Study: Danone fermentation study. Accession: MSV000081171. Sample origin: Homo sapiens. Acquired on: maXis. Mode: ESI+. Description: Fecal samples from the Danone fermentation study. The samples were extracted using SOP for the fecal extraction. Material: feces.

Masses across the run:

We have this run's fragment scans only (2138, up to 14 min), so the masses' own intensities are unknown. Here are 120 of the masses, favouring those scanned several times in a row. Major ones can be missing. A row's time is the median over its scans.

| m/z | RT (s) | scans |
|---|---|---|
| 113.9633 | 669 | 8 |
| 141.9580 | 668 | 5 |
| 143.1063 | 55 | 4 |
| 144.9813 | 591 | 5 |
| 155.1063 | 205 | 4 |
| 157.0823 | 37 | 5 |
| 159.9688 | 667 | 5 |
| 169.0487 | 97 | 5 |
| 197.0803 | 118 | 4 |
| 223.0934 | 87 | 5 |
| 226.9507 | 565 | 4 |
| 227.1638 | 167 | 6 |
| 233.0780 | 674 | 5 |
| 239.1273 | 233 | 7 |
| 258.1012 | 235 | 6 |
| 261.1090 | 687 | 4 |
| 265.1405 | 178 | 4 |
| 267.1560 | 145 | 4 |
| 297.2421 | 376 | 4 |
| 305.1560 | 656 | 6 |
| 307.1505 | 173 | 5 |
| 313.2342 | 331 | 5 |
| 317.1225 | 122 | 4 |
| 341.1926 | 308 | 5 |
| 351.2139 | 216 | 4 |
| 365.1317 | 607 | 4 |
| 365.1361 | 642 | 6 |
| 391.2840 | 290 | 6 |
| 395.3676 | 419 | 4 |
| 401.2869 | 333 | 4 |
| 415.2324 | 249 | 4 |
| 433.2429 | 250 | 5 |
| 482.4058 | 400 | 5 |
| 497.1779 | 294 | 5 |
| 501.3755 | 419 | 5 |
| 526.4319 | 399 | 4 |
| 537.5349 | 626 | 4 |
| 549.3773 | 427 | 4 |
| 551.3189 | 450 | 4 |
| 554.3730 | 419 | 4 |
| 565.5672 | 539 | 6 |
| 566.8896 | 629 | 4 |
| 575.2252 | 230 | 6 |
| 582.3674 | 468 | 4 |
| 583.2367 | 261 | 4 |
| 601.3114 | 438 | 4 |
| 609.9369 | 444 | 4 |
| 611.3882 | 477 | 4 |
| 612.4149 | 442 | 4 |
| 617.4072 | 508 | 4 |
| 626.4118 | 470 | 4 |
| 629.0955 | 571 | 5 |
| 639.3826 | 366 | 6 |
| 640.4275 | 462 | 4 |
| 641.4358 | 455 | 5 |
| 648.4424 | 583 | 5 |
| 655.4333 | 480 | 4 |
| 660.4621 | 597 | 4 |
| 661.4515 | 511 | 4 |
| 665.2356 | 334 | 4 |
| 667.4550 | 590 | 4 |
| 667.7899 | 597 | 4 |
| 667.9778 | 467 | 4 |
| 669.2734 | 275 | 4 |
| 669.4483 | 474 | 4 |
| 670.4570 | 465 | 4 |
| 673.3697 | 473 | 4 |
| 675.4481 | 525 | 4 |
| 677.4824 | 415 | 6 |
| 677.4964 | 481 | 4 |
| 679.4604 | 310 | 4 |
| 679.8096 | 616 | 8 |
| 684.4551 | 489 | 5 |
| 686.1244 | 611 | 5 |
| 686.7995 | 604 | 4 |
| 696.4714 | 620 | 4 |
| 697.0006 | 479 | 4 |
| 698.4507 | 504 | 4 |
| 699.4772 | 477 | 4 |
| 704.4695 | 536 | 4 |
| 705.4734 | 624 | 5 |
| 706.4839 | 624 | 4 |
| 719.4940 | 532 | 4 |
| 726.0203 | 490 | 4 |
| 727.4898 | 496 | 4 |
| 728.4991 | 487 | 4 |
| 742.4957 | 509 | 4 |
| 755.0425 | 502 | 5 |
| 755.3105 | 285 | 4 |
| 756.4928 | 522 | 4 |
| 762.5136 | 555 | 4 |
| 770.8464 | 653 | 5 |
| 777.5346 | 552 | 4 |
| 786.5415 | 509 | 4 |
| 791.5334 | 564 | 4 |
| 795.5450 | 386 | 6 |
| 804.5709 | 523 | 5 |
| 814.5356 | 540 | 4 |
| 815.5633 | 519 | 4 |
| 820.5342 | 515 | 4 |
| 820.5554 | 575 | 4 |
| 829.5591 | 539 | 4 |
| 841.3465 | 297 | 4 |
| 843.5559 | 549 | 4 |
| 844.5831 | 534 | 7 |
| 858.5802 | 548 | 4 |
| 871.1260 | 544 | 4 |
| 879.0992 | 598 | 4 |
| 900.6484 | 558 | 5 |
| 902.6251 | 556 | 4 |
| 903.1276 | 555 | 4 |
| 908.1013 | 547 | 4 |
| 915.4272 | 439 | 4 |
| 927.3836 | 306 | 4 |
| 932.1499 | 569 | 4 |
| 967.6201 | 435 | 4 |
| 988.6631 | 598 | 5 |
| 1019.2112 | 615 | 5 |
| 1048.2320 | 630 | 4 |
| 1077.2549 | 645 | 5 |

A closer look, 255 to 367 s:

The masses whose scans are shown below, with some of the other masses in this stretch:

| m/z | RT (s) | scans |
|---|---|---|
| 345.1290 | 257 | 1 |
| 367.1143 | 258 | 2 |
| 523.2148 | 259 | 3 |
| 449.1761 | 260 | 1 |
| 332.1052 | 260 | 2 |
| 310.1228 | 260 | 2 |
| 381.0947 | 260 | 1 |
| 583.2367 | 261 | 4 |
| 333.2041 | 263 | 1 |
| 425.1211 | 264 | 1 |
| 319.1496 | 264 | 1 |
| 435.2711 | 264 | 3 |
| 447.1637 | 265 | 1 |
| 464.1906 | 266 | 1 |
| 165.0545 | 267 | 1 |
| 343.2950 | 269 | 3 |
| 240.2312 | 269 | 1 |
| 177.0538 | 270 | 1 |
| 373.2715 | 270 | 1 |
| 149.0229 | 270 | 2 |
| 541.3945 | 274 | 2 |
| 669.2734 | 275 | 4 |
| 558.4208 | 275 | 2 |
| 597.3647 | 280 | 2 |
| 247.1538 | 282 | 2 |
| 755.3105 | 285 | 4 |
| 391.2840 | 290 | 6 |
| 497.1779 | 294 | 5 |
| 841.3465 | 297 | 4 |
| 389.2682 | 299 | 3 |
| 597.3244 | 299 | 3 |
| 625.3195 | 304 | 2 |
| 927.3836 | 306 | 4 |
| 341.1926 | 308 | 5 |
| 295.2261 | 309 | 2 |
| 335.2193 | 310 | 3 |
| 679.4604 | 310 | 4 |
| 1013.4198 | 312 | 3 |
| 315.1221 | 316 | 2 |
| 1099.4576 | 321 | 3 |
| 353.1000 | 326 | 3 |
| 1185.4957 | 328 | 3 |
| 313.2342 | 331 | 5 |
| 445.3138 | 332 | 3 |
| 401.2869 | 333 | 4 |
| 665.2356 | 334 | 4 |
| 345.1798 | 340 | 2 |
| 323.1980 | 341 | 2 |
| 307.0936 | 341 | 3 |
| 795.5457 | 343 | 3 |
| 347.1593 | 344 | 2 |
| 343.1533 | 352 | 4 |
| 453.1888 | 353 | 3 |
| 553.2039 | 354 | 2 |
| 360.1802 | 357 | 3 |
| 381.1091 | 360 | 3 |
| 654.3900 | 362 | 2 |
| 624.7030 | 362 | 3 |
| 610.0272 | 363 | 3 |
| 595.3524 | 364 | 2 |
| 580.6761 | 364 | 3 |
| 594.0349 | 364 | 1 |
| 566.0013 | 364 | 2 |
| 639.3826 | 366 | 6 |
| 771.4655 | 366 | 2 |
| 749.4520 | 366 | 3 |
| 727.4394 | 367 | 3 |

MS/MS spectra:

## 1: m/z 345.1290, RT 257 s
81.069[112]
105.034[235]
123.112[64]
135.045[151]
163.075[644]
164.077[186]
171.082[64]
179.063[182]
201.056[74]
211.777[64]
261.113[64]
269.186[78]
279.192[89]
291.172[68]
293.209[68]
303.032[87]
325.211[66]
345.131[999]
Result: Tentative composition C17H22NaO6+. A better scan would help confirm this.
Annotated peaks: 345.131 C17H22NaO6+ (precursor); 261.113 C15H17O4+; 163.075 C10H11O2+; 135.045 C8H7O2+; 105.034 C7H5O+; 81.069 C6H9+

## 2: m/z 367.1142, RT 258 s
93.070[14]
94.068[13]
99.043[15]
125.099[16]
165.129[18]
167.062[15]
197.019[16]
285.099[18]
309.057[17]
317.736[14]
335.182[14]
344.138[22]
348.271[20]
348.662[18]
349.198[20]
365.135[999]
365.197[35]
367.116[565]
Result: Tentative composition C19H20NaO6+. A better scan would help confirm this. Much of the strong signal is not assigned to this ion.

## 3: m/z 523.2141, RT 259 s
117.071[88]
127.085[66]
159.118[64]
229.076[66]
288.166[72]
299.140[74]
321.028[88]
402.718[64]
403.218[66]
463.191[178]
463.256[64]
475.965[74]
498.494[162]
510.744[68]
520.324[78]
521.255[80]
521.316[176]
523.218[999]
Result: Tentative composition C24H36NaO11+. A better scan would help confirm this.

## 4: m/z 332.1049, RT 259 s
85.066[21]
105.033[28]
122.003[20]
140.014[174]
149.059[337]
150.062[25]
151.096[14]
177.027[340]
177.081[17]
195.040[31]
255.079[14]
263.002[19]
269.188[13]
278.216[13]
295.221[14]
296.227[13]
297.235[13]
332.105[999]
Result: Ion C18H19ClNO3+, likely [M+H]+ of C18H18ClNO3; structure open. A better scan would help confirm this.
Annotated peaks: 332.105 C18H19ClNO3+ (precursor); 255.079 C13H16ClO3+; 149.059 C9H9O2+; 105.033 C7H5O+

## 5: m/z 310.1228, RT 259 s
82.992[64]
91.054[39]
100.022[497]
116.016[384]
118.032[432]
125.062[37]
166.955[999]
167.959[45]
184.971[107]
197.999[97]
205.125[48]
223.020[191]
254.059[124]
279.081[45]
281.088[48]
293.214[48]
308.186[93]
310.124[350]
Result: Ion C12H25NO4PS+, likely [M+H]+ of C12H24NO4PS; structure open.
Annotated peaks: 310.124 C12H25NO4PS+ (precursor); 279.081 C11H20O4PS+; 197.999 C4H9NO4PS+; 166.955 C3H4O4PS+; 118.032 C4H8NOS+; 116.016 C4H6NOS+; 100.022 C4H6NS+

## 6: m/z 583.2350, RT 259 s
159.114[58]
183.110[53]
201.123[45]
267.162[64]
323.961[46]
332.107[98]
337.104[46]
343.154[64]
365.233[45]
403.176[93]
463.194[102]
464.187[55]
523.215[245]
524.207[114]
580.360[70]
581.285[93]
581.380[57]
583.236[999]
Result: Tentative composition C26H40NaO13+. A better scan would help confirm this.

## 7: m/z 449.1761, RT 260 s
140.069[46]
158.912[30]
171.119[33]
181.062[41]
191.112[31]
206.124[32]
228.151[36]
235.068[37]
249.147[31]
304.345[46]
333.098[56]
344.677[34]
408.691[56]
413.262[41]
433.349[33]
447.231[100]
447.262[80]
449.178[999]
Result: Tentative composition C21H30NaO9+. A better scan would help confirm this.

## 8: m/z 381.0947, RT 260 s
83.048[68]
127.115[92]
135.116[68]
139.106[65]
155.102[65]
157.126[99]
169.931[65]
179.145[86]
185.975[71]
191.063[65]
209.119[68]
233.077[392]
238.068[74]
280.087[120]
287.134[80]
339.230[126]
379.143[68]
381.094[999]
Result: Tentative composition C19H18NaO7+. A better scan would help confirm this.

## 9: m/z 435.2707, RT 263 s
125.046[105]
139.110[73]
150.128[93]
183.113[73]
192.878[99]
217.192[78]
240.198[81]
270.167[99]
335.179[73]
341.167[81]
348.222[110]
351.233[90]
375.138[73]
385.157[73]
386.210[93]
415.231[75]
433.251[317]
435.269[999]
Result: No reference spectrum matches. No formula scored well. Low-mass fragments fit 150.128 C10H16N+.

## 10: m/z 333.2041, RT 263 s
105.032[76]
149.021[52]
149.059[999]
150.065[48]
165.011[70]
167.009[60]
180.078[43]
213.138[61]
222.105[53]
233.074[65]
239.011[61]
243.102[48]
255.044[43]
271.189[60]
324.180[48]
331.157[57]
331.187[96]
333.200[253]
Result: Ion C20H29O4+, likely [M+H]+ of C20H28O4; structure open. A better scan would help confirm this.
Annotated peaks: 149.059 C9H9O2+

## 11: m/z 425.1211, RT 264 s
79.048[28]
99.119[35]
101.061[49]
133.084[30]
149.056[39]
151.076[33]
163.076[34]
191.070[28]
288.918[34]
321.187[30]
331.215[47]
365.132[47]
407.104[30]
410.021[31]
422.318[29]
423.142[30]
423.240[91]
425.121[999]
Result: Tentative composition C21H22NaO8+. A better scan would help confirm this.

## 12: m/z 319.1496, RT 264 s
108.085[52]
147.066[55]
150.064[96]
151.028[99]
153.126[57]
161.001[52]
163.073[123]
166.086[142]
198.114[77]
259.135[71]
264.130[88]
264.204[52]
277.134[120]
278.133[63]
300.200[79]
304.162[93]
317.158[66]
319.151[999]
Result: Tentative composition C16H24NaO5+. A better scan would help confirm this.

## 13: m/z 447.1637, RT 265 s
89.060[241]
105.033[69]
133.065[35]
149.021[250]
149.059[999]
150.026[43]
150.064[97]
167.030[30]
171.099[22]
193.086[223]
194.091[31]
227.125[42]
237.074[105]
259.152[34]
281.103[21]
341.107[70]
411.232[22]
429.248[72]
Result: Tentative composition C23H27O9+. A better scan would help confirm this.
Annotated peaks: 193.086 C11H13O3+; 149.059 C9H9O2+; 105.033 C7H5O+; 89.060 C4H9O2+
Possible structures for C23H26O9 [M+H]+ (probability): O=C(OCCOCCOCCOCCOC(=O)c1ccccc1C(=O)O)c1ccccc1 (in silico) (0.09); O=C(OCCOCCOC(=O)c1ccccc1C(=O)OCCOCCO)c1ccccc1 (in silico) (0.05); other (0.86)

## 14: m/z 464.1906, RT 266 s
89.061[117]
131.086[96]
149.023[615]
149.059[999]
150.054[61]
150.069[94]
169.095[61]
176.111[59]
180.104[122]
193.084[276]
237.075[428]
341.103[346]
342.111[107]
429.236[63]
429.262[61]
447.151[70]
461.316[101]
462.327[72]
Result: Ion C23H30NO9+, likely [M+NH4]+ of C23H26O9; structure open. A better scan would help confirm this.
Annotated peaks: 342.111 C19H18O6+•; 237.075 C12H13O5+; 150.054 C8H8NO2+; 149.059 C9H9O2+; 149.023 C8H5O3+; 131.086 C10H11+

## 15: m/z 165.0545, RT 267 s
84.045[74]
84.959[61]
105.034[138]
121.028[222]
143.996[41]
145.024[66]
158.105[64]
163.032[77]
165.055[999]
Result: Tentative composition C9H9O3+. A better scan would help confirm this.

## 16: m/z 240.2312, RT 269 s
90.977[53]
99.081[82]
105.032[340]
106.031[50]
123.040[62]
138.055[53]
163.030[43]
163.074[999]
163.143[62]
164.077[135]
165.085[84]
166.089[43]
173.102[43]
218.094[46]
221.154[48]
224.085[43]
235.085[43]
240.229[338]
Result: Tentative composition C15H30NO+. Possibly formed in the source. Much of the strong signal is not assigned to this ion.

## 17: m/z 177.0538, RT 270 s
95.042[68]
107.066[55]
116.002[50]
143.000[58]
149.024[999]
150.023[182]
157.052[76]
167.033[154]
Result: Composition C10H9O3+; not identified further. A better scan would help confirm this.
Annotated peaks: 149.024 C8H5O3+
Possible structures for C10H10O4 [M+H-H2O]+ (probability): Monoethyl phthalate, CCOC(=O)c1ccccc1C(=O)O (0.32); other (0.68)

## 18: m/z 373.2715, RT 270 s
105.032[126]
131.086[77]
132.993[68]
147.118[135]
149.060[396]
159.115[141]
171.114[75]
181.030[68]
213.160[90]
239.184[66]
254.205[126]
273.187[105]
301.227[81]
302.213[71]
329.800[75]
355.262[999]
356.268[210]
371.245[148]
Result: Tentative composition C22H38NaO3+.
Annotated peaks: 355.262 C22H36NaO2+; 149.060 C9H9O2+; 131.086 C10H11+; 105.032 C5H6NaO+
Possible structures for C22H38O3 [M+Na]+ (probability): CC(C)C1CCC2C3C(O)CC4CC(O)CCC4(C)C3CC(O)C12C (0.31); other (0.69)

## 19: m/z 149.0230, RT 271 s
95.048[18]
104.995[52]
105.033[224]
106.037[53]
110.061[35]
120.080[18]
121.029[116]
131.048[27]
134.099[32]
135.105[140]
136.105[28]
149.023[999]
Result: Composition C8H5O3+; not identified further. A better scan would help confirm this.

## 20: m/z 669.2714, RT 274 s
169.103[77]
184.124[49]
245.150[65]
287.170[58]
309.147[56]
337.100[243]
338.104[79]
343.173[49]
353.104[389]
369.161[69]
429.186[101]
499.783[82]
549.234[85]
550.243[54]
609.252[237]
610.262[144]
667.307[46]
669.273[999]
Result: Tentative composition C30H46NaO15+. A better scan would help confirm this.
Annotated peaks: 669.273 C30H46NaO15+ (precursor); 609.252 C28H42NaO13+; 550.243 C28H38O11+•; 549.234 C28H37O11+; 429.186 C22H30NaO7+; 353.104 C11H22NaO11+; 245.150 C14H22NaO2+; 184.124 C14H16+•

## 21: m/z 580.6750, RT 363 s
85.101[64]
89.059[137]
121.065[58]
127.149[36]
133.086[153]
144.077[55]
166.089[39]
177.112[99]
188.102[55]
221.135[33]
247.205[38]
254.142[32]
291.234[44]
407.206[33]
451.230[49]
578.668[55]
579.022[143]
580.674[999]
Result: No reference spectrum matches. No formula scored well. Low-mass fragments fit 133.086 C6H13O3+, 127.149 C9H19+, 121.065 C8H9O+, 89.059 C4H9O2+, 85.101 C6H13+.

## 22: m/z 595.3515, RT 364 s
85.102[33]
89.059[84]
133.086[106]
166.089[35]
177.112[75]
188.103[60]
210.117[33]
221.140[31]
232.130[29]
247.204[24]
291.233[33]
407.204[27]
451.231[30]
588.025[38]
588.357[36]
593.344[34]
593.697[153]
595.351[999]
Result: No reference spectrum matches. No formula scored well. Low-mass fragments fit 89.059 C4H9O2+, 85.102 C6H13+.

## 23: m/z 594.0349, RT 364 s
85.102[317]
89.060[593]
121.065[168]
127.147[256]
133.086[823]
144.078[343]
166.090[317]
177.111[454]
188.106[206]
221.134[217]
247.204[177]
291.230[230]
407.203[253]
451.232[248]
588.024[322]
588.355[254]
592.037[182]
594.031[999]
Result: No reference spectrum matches. No formula scored well. Low-mass fragments fit 133.086 C6H13O3+, 127.147 C9H19+, 121.065 C8H9O+, 89.060 C4H9O2+.

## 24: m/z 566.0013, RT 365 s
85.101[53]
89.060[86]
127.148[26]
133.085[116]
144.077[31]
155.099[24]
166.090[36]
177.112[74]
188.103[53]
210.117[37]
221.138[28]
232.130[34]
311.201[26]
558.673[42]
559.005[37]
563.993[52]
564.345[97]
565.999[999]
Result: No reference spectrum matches. No formula scored well. Low-mass fragments fit 127.148 C9H19+, 89.060 C4H9O2+, 85.101 C6H13+.

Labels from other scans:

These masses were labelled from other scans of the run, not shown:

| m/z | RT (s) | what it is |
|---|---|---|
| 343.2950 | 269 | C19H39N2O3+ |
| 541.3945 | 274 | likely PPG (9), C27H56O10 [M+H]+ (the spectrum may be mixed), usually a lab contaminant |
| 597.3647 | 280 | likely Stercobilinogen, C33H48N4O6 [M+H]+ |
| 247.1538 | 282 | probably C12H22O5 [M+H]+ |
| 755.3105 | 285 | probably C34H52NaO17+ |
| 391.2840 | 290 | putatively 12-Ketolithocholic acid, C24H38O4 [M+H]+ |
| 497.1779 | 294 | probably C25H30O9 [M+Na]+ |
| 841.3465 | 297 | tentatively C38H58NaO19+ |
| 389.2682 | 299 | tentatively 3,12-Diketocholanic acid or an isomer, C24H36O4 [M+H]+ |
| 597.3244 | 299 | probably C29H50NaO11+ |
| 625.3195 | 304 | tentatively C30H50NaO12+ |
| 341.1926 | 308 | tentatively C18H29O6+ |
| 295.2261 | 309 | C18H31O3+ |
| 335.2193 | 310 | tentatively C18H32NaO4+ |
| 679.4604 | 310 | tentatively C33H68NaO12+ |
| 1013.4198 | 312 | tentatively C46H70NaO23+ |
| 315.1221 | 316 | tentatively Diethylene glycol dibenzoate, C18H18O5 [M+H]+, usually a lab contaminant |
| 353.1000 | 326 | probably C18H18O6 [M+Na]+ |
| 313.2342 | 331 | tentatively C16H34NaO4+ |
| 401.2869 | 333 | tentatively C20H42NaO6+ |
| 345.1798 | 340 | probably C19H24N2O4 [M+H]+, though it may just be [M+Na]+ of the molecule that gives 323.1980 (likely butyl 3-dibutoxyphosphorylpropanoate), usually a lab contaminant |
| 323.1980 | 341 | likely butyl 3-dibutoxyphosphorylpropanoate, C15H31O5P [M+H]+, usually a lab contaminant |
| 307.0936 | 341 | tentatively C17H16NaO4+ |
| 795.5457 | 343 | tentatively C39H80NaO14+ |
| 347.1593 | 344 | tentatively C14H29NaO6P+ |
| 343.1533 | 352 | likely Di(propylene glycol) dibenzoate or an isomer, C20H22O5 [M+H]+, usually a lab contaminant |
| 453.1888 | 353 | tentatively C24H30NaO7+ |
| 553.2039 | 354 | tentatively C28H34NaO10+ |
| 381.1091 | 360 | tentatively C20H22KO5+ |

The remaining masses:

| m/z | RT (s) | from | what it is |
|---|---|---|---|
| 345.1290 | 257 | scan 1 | tentatively C17H22NaO6+ |
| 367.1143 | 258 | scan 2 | tentatively C19H20NaO6+ (the spectrum may be mixed) |
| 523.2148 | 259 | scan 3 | tentatively C24H36NaO11+ |
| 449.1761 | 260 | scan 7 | tentatively C21H30NaO9+ |
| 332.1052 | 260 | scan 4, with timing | probably C18H18ClNO3 [M+H]+, though it may just be [M+Na]+ of the molecule that gives 310.1228 (C12H24NO4PS) |
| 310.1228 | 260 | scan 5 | probably C12H24NO4PS [M+H]+ |
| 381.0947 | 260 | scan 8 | tentatively C19H18NaO7+ |
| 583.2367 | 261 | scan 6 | tentatively C26H40NaO13+ |
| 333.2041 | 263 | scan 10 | probably C20H28O4 [M+H]+ |
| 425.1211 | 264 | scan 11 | tentatively C21H22NaO8+ |
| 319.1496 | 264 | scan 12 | tentatively C16H24NaO5+ |
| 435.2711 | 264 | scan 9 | unlabelled |
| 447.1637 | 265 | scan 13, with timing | probably [M+H]+ of the molecule that gives 464.1906 (C23H26O9) |
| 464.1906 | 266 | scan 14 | probably C23H26O9 [M+NH4]+ |
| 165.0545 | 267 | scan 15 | tentatively C9H9O3+ |
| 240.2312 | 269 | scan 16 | tentatively C15H30NO+ (the spectrum may be mixed) |
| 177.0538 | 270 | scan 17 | probably C10H9O3+ |
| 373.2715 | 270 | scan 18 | tentatively C22H38NaO3+ |
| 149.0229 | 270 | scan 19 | probably C8H5O3+ |
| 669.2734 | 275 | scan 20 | tentatively C30H46NaO15+ |
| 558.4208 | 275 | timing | probably [M+NH4]+ of the molecule that gives 541.3945 (likely PPG (9)), usually a lab contaminant |
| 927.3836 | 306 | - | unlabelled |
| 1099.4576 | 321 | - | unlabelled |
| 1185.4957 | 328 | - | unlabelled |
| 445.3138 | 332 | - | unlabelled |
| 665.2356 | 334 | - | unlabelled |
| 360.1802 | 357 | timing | probably [M+NH4]+ of the molecule that gives 343.1533 (likely Di(propylene glycol) dibenzoate or an isomer), usually a lab contaminant |
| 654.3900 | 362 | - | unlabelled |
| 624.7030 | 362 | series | probably an ethoxylated polymer, in a series 44.026 Da apart in neutral mass |
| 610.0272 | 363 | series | probably an ethoxylated polymer, in a series 44.026 Da apart in neutral mass |
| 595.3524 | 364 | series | probably an ethoxylated polymer, in a series 44.026 Da apart in neutral mass |
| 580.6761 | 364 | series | probably an ethoxylated polymer, in a series 44.026 Da apart in neutral mass |
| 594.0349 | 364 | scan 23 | unlabelled |
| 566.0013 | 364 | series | probably an ethoxylated polymer, in a series 44.026 Da apart in neutral mass |
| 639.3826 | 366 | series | probably an ethoxylated polymer, in a series 44.026 Da apart in neutral mass |
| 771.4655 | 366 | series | probably an ethoxylated polymer, in a series 44.026 Da apart in neutral mass |
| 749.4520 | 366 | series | probably an ethoxylated polymer, in a series 44.026 Da apart in neutral mass |
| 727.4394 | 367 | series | probably an ethoxylated polymer, in a series 44.026 Da apart in neutral mass |

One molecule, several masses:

- At 266 s, 2 masses probably come from one molecule, C23H26O9: 464.1906 [M+NH4]+ and 447.1637 [M+H]+.
- At 274 s, 2 masses probably come from one molecule, likely PPG (9) (C27H56O10), usually a lab contaminant: 541.3945 [M+H]+ and 558.4208 [M+NH4]+.
- At 352 s, 2 masses probably come from one molecule, likely Di(propylene glycol) dibenzoate or an isomer (C20H22O5), usually a lab contaminant: 343.1533 [M+H]+ and 360.1802 [M+NH4]+.